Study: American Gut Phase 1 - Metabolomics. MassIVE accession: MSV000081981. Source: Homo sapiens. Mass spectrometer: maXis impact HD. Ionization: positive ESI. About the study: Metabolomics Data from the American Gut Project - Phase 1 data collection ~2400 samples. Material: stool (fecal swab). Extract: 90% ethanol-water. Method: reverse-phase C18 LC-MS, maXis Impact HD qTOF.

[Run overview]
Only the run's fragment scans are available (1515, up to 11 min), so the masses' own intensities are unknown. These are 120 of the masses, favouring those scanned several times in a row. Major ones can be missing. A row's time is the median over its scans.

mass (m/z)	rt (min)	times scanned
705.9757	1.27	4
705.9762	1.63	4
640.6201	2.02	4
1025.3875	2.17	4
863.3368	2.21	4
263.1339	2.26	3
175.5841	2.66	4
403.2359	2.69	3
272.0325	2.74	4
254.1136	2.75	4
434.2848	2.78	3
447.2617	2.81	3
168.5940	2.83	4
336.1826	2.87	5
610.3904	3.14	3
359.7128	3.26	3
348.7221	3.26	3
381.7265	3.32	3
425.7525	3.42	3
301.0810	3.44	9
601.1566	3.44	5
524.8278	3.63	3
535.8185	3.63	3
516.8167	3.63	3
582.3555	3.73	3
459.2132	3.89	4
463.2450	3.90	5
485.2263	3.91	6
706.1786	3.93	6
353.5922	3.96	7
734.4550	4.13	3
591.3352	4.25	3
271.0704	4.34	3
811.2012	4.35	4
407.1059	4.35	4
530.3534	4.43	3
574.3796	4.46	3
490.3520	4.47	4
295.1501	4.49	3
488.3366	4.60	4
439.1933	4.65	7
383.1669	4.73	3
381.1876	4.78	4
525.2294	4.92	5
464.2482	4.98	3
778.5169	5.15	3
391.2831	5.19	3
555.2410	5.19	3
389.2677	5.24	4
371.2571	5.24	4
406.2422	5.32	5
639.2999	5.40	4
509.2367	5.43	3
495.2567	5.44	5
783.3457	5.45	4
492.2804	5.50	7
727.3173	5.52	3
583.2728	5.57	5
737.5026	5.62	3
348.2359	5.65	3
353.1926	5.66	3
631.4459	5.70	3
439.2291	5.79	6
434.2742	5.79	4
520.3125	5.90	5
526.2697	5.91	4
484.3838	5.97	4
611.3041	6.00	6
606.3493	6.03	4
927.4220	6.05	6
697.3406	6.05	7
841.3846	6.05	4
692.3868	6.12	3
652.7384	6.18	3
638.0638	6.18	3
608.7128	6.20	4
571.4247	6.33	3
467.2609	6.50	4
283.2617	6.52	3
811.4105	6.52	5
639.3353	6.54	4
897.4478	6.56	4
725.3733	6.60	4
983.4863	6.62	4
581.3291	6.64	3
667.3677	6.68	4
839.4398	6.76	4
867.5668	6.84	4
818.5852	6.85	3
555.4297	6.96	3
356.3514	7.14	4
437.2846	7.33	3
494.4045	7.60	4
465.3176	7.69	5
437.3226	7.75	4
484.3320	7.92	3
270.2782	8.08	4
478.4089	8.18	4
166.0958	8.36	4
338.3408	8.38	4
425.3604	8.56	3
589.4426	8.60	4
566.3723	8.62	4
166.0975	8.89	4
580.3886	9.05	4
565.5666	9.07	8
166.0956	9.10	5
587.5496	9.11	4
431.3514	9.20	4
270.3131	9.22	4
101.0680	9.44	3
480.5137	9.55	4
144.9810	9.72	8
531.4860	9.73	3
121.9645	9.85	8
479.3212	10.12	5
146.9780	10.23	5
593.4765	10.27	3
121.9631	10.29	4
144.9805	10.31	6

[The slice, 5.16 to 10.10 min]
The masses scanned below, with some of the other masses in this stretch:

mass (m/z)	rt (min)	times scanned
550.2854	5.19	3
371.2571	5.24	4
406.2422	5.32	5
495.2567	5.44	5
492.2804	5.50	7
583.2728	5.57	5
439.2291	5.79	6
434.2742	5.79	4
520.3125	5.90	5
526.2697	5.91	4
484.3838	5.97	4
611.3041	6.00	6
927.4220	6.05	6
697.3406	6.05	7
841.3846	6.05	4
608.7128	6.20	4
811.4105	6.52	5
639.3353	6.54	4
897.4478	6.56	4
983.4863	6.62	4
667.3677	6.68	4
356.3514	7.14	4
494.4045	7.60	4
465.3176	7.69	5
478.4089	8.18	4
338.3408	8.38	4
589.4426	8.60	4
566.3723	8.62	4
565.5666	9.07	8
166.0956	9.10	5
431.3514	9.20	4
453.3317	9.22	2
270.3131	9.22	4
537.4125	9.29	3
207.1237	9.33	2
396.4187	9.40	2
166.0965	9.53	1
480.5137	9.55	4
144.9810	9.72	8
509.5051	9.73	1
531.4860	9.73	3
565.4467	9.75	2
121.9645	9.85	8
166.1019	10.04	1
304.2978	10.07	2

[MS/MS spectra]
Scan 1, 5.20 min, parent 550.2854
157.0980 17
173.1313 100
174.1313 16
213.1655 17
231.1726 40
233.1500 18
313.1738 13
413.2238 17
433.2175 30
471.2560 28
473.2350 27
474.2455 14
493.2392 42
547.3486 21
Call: Ion formula probably C25H44NO12+. This scan alone may not settle the call. (p = 0.82).
Fragment ions:
  474.2455 = C23H38O10+•
  473.2350 = C23H37O10+ loss of C2H7NO2
  471.2560 = C24H39O9+ loss of CH5NO3
  231.1726 = C16H23O+
  173.1313 = C13H17+

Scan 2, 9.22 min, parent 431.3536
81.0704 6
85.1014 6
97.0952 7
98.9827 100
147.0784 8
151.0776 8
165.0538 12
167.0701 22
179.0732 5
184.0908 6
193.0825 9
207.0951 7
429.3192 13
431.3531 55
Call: Ion formula probably C28H47O3+. This scan alone may not settle the call. Some main peaks are unassigned, so the spectrum may be mixed.

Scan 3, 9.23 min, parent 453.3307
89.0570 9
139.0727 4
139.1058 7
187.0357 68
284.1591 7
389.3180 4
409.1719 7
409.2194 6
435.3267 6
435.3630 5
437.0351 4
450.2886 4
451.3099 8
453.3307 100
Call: Ion formula probably C28H46NaO3+. This ion alone may not settle the call. (p = 0.56).
Fragment ions:
  453.3307 = C28H46NaO3+ (precursor)
  187.0357 = C9H8NaO3+
  139.0727 = C6H12NaO2+

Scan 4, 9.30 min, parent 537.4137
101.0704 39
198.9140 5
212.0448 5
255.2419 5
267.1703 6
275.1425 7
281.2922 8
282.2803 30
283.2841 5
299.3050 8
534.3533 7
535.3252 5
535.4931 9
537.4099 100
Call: Ion formula probably C30H58NaO6+. This ion alone may not settle the call.

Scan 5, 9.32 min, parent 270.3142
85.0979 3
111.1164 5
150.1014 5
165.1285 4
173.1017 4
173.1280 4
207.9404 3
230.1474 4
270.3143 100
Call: Composition C18H40N+; not identified further. This scan alone may not settle the call.

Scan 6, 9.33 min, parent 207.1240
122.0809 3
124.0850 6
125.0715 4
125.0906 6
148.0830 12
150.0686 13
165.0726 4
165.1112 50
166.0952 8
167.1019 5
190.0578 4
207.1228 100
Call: Composition C10H15N4O+; not identified further. This scan alone may not settle the call.

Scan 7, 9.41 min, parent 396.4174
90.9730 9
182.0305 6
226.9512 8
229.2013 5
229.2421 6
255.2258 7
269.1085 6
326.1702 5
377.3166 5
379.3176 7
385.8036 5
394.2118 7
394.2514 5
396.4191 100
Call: Ion formula probably C26H54NO+. This scan alone may not settle the call.

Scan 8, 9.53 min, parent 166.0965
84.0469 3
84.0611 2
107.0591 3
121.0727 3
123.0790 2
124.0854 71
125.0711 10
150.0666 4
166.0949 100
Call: Mass differences fit C2H2O to 124.0854. Small ions: 125.0711 C6H9N2O+.

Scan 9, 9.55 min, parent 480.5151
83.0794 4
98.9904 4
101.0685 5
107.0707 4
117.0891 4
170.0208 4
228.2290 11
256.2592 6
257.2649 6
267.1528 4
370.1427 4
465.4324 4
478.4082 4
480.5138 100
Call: Ion formula probably C32H66NO+. This scan alone may not settle the call.

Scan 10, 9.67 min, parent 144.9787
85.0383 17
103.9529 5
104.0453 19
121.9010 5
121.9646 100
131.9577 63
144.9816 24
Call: Reads as inorganic or metal-containing ion. (p = 0.80)

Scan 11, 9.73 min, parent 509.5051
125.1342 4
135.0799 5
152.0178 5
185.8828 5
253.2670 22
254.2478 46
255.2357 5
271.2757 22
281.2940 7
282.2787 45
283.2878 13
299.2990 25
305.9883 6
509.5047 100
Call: Ion formula probably C32H65N2O2+. This scan alone may not settle the call. (p = 0.77).
Fragment ions:
  509.5047 = C32H65N2O2+ (precursor)
  282.2787 = C18H36NO+
  281.2940 = C18H37N2+
  254.2478 = C16H32NO+
  135.0799 = C9H11O+
Chance of each structure for C32H64N2O2 [M+H]+:
  N-[2-(tetradecanoylamino)ethyl]hexadecanamide, CCCCCCCCCCCCCCCC(=O)NCCNC(=O)CCCCCCCCCCCCC, p=11%
  N-[4-(tetradecanoylamino)butyl]tetradecanamide, CCCCCCCCCCCCCC(=O)NCCCCNC(=O)CCCCCCCCCCCCC, p=3%
  none of these, p=86%

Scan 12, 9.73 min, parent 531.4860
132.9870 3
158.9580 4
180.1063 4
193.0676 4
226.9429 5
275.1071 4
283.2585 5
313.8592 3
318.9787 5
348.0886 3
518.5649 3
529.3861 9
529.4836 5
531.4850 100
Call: Ion formula probably C32H64N2NaO2+. This ion alone may not settle the call.

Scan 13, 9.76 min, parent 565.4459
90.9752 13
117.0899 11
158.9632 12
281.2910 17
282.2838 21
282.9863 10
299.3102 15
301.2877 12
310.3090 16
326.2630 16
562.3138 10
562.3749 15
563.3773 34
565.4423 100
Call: Ion formula probably C32H62NaO6+. This ion alone may not settle the call.

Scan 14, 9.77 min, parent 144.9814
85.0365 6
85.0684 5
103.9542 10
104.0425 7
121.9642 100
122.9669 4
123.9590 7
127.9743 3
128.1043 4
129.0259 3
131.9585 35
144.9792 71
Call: Reads as inorganic or metal-containing ion. (p = 0.80)

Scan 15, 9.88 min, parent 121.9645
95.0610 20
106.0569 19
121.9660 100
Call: Reads as inorganic or metal-containing ion. This scan alone may not settle the call. (p = 0.65)

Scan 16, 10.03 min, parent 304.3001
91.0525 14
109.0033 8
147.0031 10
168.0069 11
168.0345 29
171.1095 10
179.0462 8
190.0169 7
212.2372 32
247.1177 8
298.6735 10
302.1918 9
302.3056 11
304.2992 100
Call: Composition C21H38N+; not identified further.

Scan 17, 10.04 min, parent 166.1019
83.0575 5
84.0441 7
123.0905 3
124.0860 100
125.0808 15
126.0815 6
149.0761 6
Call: Unknown.

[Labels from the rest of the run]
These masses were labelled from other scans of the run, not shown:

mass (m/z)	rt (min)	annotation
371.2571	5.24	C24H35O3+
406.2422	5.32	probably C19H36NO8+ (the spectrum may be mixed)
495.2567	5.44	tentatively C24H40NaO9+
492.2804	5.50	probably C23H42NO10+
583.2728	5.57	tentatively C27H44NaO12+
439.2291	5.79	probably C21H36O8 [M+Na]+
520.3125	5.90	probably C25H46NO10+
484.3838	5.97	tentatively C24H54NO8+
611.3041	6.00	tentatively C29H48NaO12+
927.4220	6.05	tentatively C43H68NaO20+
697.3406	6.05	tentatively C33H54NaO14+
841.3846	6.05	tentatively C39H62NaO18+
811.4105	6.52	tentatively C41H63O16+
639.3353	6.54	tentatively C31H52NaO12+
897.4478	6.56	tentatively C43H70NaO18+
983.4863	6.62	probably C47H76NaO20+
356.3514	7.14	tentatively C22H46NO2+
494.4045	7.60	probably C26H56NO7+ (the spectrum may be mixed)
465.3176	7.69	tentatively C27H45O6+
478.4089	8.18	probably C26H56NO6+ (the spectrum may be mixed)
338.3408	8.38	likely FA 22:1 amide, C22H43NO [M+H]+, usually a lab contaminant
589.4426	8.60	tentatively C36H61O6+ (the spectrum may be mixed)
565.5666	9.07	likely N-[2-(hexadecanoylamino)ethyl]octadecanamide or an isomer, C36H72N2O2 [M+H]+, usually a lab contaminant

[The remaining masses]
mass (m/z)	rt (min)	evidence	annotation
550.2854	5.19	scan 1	tentatively C25H44NO12+
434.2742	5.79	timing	probably [M+NH4]+ of the molecule that gives 439.2291 (C21H36O8)
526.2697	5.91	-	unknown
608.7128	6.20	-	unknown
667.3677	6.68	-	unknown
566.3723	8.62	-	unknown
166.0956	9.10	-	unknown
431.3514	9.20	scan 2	tentatively C28H47O3+ (the spectrum may be mixed)
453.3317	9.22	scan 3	tentatively C28H46NaO3+
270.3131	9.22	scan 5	probably C18H40N+
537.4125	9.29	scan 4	tentatively C30H58NaO6+
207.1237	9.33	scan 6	probably C10H15N4O+
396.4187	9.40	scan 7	tentatively C26H54NO+
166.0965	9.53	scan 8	unknown
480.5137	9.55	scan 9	tentatively C32H66NO+
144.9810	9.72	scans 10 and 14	probably an inorganic or metal-containing ion
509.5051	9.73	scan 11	tentatively C32H65N2O2+
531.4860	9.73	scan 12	tentatively C32H64N2NaO2+
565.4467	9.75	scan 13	tentatively C32H62NaO6+
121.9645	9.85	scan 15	probably an inorganic or metal-containing ion
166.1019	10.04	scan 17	unknown
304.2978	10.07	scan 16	probably C21H38N+

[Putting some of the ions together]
- At 5.79 min, 2 masses probably come from one molecule, C21H36O8: 439.2291 [M+Na]+ and 434.2742 [M+NH4]+.